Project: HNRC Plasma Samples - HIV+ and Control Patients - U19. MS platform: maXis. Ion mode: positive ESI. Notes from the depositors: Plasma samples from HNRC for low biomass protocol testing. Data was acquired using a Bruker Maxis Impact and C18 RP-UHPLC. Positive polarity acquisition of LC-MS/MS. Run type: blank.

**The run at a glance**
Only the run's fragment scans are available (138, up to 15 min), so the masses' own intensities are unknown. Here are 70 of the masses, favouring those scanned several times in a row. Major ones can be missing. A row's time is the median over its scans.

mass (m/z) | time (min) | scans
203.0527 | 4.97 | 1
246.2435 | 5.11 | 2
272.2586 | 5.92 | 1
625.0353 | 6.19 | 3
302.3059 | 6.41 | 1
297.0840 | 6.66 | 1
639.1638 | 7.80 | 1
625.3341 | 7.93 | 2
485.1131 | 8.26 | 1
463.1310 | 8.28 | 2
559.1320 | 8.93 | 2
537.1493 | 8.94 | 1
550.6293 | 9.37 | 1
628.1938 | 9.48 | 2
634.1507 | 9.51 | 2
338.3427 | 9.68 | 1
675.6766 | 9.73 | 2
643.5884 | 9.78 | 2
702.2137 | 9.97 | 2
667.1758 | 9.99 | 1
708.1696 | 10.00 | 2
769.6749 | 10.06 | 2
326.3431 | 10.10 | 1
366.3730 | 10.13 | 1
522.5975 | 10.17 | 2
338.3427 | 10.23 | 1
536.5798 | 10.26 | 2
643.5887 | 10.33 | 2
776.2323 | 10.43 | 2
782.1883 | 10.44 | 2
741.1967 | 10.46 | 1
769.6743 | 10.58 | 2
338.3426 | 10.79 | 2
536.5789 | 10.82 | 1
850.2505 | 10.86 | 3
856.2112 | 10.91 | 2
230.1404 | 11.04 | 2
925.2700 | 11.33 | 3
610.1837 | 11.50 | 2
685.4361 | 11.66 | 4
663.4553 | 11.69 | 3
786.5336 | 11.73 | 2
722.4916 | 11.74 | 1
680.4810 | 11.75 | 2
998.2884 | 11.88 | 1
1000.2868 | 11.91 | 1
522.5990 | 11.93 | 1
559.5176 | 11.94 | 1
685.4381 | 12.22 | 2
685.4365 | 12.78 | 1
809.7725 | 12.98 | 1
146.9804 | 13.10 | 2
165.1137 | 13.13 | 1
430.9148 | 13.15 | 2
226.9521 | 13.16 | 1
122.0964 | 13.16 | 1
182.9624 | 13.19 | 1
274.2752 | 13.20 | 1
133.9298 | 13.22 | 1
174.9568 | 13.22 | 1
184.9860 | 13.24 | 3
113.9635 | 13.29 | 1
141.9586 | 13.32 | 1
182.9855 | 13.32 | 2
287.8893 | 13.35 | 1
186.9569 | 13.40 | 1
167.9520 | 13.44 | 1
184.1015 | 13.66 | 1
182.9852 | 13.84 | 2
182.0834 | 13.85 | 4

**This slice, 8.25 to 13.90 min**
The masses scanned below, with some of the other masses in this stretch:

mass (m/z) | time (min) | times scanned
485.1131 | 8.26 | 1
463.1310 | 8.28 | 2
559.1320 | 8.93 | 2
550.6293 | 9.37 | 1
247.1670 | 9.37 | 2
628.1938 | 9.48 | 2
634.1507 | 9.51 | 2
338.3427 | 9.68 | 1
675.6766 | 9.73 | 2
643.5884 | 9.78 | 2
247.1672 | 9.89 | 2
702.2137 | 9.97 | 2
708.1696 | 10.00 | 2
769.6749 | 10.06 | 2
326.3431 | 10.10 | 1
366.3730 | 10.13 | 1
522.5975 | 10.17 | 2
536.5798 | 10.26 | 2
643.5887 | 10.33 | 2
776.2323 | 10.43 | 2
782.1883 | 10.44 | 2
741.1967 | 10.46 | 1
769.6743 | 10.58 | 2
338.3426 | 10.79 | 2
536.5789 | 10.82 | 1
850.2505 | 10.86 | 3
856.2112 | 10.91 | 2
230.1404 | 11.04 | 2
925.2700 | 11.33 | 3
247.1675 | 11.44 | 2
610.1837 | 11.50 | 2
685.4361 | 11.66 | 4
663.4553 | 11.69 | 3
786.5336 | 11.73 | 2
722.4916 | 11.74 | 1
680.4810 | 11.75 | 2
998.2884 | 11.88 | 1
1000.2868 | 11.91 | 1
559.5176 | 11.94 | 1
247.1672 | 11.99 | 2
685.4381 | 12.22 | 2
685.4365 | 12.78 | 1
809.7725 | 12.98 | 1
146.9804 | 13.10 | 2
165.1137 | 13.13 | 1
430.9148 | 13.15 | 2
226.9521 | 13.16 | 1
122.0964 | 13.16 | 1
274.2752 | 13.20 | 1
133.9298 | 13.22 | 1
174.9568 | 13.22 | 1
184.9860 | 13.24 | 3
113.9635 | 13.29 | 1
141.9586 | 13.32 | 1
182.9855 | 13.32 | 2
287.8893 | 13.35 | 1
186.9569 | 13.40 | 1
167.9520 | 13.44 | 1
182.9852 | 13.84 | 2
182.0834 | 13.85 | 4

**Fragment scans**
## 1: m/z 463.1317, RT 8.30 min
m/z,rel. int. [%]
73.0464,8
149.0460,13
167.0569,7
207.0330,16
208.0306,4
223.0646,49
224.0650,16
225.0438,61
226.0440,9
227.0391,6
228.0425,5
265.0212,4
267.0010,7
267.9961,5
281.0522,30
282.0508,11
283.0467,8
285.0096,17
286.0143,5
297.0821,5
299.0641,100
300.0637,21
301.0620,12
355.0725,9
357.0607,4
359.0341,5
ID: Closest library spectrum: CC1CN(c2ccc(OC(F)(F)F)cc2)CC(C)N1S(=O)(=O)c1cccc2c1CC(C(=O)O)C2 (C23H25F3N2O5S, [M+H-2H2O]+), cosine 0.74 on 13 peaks; too weak to name it.

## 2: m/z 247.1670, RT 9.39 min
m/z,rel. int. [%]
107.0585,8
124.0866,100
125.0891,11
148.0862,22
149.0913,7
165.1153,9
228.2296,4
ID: Best ion formula, uncertain: C12H19N6+.
Assigned peaks:
- 124.0866 C6H10N3+
- 148.0862 C8H10N3+

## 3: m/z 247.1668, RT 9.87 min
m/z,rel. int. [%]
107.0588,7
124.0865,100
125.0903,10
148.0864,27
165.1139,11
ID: Best ion formula, uncertain: C12H19N6+.
Assigned peaks:
- 124.0865 C6H10N3+
- 148.0864 C8H10N3+
- 165.1139 C8H13N4+

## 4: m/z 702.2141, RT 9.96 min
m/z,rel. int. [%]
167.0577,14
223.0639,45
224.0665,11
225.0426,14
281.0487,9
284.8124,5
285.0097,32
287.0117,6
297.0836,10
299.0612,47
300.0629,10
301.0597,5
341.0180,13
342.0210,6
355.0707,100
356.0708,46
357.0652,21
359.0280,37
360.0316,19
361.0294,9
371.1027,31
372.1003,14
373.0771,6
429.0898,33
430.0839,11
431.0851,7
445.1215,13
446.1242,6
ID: Likely siloxane background ion.

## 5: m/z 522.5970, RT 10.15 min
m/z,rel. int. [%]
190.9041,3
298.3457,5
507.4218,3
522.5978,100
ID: Ion formula C36H76N+; adduct and structure open.

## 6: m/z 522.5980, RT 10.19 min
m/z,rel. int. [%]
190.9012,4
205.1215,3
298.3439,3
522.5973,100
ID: Ion formula C36H76N+; adduct and structure open.

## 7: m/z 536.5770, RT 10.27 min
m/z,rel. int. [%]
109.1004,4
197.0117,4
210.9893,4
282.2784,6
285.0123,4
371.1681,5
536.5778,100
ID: Best ion formula, uncertain: C36H74NO+.

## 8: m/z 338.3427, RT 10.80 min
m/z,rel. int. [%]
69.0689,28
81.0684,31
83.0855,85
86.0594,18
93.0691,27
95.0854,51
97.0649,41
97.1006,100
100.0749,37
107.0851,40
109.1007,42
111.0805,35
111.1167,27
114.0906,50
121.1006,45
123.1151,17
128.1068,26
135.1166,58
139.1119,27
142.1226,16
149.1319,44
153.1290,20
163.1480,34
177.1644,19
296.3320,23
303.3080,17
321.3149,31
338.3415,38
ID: Ion C22H44NO+, likely [M+H]+ of C22H43NO; structure open. Class: Fatty Acyls.
Assigned peaks:
- 69.0689 C5H9+
- 83.0855 C6H11+
- 86.0594 C4H8NO+
- 93.0691 C7H9+
- 95.0854 C7H11+
- 97.0649 C6H9O+
- 97.1006 C7H13+
- 100.0749 C5H10NO+
- 107.0851 C8H11+
- 109.1007 C8H13+
- 111.0805 C7H11O+
- 111.1167 C8H15+
- 114.0906 C6H12NO+
- 121.1006 C9H13+
- 128.1068 C7H14NO+
- 135.1166 C10H15+
- 139.1119 C9H15O+
- 142.1226 C8H16NO+
- 149.1319 C11H17+
- 163.1480 C12H19+
- 177.1644 C13H21+
- 296.3320 C20H42N+
- 321.3149 C22H41O+
- 338.3415 C22H44NO+ precursor

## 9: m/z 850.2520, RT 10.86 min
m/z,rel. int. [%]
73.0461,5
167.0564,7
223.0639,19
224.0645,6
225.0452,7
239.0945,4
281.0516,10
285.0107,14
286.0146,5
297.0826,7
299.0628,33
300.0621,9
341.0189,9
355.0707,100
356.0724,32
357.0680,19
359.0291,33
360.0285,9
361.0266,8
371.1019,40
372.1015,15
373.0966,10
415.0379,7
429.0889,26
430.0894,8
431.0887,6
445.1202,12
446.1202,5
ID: Likely siloxane background ion.

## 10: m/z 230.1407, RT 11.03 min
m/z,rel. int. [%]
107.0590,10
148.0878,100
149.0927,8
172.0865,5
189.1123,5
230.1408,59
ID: Best ion formula, uncertain: C12H16N5+. This spectrum alone may not be enough to confirm it.
Possible structures for C12H15N5 [M+H]+ (probability):
- 0.23 Cc1cc(Nc2cc(C)nc(C)n2)nc(C)n1
- 0.77 other
Assigned peaks:
- 148.0878 C8H10N3+
- 172.0865 C10H10N3+
- 189.1123 C10H13N4+
- 230.1408 C12H16N5+ precursor

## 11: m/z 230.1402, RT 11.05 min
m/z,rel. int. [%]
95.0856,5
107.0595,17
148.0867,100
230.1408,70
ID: Best ion formula, uncertain: C12H16N5+.
Assigned peaks:
- 95.0856 C7H11+
- 107.0595 C6H7N2+
- 148.0867 C8H10N3+
- 230.1408 C12H16N5+ precursor

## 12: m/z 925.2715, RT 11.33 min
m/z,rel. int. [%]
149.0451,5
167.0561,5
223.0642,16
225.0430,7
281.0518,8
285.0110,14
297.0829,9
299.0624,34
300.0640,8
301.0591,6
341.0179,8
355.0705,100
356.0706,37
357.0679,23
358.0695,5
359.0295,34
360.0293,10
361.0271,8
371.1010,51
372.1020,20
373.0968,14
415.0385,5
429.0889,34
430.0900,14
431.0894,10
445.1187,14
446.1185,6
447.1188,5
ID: Likely siloxane background ion.

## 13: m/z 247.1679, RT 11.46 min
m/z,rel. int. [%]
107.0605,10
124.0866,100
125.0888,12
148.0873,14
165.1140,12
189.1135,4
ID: Best ion formula, uncertain: C12H19N6+.
Assigned peaks:
- 107.0605 C6H7N2+
- 124.0866 C6H10N3+
- 148.0873 C8H10N3+
- 165.1140 C8H13N4+

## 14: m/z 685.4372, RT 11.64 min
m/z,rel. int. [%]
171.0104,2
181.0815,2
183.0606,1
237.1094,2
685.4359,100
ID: Best ion formula, uncertain: C42H63NaO4P+. Another ion of the same compound would help confirm this.

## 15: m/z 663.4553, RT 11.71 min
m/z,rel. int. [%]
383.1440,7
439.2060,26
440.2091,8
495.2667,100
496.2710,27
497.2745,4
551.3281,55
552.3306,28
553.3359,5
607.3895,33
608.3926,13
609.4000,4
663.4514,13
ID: C42H63O4P, seen as [M+H]+. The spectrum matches Tris(2,4-di-tert-butylphenyl)phosphate, CC(C)(C)c1ccc(OP(=O)(Oc2ccc(C(C)(C)C)cc2C(C)(C)C)Oc2ccc(C(C)(C)C)cc2C(C)(C)C)c(C(C)(C)C)c1 (MSI level 2). Compound class: Organic acids and derivatives > Organic phosphoric acids and derivatives.
Assigned peaks:
- 439.2060 C26H32O4P+
- 495.2667 C30H40O4P+
- 551.3281 C34H48O4P+
- 607.3895 C38H56O4P+
- 663.4514 C42H64O4P+ precursor

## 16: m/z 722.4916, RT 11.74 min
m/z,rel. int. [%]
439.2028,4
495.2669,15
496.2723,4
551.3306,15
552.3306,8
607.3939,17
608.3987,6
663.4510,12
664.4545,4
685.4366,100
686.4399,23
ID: No annotation.

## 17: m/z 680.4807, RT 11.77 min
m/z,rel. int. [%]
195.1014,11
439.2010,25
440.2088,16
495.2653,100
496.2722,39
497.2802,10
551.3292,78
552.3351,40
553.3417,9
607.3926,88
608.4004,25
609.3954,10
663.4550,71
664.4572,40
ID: Comes out with scan 15, and the two masses fit one molecule, C42H63O4P, as [M+H]+ there and [M+NH4]+ here. [M+NH4]+ of C42H63O4P, probably Tris(2,4-di-tert-butylphenyl)phosphate, CC(C)(C)c1ccc(OP(=O)(Oc2ccc(C(C)(C)C)cc2C(C)(C)C)Oc2ccc(C(C)(C)C)cc2C(C)(C)C)c(C(C)(C)C)c1. Class: Organic phosphoric acids and derivatives.
Possible structures for C42H63O4P [M+NH4]+ (probability):
- 0.80 Tris(2,4-di-tert-butylphenyl)phosphate, CC(C)(C)c1ccc(OP(=O)(Oc2ccc(C(C)(C)C)cc2C(C)(C)C)Oc2ccc(C(C)(C)C)cc2C(C)(C)C)c(C(C)(C)C)c1
- 0.20 other
Assigned peaks:
- 439.2010 C26H32O4P+
- 440.2088 C26H33O4P+•
- 495.2653 C30H40O4P+
- 496.2722 C30H41O4P+•
- 497.2802 C30H42O4P+
- 551.3292 C34H48O4P+
- 552.3351 C34H49O4P+•
- 553.3417 C34H50O4P+
- 607.3926 C38H56O4P+
- 608.4004 C38H57O4P+•
- 663.4550 C42H64O4P+

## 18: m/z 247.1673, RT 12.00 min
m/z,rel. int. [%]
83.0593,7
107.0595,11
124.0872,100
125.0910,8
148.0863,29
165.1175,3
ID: Best ion formula, uncertain: C12H19N6+.
Assigned peaks:
- 107.0595 C6H7N2+
- 124.0872 C6H10N3+
- 148.0863 C8H10N3+

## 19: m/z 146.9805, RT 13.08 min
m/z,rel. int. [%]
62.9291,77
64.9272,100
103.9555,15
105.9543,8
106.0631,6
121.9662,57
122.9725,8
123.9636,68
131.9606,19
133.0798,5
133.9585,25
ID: Likely inorganic or metal-containing ion.

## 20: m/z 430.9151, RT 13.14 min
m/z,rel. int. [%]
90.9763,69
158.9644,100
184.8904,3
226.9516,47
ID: Likely salt cluster ion.

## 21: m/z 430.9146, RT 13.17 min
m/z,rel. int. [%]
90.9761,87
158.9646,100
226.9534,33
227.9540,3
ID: Likely salt cluster ion.

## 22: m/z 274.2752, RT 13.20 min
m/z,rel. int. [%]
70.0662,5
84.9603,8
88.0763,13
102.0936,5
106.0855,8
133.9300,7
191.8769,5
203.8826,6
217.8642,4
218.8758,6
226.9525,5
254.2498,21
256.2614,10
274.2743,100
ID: Ion formula C16H36NO2+; adduct and structure open.

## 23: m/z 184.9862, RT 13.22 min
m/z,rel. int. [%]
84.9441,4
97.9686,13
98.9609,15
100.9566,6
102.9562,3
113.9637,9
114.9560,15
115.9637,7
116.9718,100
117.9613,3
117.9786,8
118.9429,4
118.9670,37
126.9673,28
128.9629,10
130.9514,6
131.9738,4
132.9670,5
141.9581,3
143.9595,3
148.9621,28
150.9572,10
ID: Likely inorganic or metal-containing ion.

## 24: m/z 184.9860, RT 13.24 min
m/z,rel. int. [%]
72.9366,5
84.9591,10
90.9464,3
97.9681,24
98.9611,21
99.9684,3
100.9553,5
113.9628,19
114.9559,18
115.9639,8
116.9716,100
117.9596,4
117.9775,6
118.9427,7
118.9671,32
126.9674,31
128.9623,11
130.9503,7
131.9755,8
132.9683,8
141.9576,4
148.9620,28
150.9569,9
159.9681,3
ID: Likely inorganic or metal-containing ion.

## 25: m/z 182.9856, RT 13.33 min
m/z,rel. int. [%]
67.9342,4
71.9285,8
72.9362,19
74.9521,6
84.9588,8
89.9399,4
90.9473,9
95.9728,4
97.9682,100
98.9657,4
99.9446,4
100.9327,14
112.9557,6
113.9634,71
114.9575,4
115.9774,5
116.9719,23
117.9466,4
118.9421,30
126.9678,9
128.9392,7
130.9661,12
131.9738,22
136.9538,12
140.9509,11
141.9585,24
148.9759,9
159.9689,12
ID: Likely inorganic or metal-containing ion.

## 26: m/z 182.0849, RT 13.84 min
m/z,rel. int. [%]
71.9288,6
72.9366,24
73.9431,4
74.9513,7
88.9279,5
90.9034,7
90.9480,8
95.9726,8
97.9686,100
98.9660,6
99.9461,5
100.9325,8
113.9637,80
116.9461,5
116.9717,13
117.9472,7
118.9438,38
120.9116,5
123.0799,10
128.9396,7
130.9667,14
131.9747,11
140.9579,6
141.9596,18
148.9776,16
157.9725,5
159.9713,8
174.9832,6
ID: Likely inorganic or metal-containing ion.

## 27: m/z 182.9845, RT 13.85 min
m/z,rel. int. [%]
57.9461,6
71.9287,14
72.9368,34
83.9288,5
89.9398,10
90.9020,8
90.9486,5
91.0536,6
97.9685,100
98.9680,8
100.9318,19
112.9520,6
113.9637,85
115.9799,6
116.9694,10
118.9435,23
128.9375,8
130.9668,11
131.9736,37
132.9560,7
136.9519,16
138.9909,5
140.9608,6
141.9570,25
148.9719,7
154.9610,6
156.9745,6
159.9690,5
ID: Likely inorganic or metal-containing ion.

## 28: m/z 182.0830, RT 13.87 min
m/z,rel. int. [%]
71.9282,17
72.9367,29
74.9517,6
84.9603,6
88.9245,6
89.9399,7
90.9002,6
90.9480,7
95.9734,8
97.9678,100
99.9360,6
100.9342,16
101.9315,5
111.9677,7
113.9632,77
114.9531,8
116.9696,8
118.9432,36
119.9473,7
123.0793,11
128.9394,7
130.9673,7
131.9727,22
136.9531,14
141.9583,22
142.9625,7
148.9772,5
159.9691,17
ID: Likely inorganic or metal-containing ion.

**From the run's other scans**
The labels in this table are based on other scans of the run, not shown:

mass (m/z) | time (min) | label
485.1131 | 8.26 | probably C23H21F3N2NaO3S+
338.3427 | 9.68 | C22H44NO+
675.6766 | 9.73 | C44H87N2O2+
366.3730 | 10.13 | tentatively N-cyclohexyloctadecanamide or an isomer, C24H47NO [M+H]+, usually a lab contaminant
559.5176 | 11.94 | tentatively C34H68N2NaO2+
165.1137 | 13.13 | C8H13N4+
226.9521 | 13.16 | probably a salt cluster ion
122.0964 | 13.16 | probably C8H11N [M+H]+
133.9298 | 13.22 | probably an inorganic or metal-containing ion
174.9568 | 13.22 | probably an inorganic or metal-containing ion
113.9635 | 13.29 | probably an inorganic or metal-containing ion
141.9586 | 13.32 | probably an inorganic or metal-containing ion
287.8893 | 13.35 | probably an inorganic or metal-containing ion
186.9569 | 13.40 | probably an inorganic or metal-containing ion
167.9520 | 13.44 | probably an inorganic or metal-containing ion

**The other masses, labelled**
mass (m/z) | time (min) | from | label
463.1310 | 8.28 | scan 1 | no label
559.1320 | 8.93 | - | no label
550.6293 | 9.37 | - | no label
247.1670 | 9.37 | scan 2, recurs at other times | tentatively C12H19N6+ (perhaps background, or a peak's tail)
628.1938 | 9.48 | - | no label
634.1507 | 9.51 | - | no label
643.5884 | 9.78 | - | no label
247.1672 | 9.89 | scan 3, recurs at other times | tentatively C12H19N6+ (perhaps background, or a peak's tail)
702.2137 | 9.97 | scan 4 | probably a siloxane background ion
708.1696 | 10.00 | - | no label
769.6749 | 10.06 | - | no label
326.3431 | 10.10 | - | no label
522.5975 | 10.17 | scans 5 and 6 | probably C36H76N+
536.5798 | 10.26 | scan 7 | tentatively C36H74NO+
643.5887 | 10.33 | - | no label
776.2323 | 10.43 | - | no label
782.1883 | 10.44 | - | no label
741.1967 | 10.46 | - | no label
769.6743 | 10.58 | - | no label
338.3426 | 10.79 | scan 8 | probably C22H43NO [M+H]+
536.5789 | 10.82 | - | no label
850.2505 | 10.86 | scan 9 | probably a siloxane background ion
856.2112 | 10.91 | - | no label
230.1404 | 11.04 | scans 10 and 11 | tentatively C12H16N5+
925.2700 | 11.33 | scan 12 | probably a siloxane background ion
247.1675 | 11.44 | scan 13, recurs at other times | tentatively C12H19N6+ (perhaps background, or a peak's tail)
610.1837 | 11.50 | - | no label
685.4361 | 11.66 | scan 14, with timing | probably [M+Na]+ of the molecule that gives 663.4553 (putatively Tris(2,4-di-tert-butylphenyl)phosphate), usually a lab contaminant
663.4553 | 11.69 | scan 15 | putatively Tris(2,4-di-tert-butylphenyl)phosphate, C42H63O4P [M+H]+, usually a lab contaminant
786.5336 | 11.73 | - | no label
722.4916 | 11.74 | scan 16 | no label
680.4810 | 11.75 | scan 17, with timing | probably [M+NH4]+ of the molecule that gives 663.4553 (putatively Tris(2,4-di-tert-butylphenyl)phosphate), usually a lab contaminant
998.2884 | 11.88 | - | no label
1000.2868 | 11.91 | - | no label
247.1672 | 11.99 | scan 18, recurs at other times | tentatively C12H19N6+ (perhaps background, or a peak's tail)
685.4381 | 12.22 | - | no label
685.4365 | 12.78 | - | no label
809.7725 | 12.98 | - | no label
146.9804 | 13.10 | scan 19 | probably an inorganic or metal-containing ion
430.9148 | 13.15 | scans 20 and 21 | probably a salt cluster ion
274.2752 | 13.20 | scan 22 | probably C16H36NO2+
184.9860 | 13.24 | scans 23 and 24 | probably an inorganic or metal-containing ion
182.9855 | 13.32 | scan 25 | probably an inorganic or metal-containing ion
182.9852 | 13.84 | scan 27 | probably an inorganic or metal-containing ion
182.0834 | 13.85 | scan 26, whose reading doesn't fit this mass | no label

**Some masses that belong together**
- At 11.69 min, 3 masses probably come from one molecule, putatively Tris(2,4-di-tert-butylphenyl)phosphate (C42H63O4P), usually a lab contaminant: 663.4553 [M+H]+, 685.4361 [M+Na]+ and 680.4810 [M+NH4]+.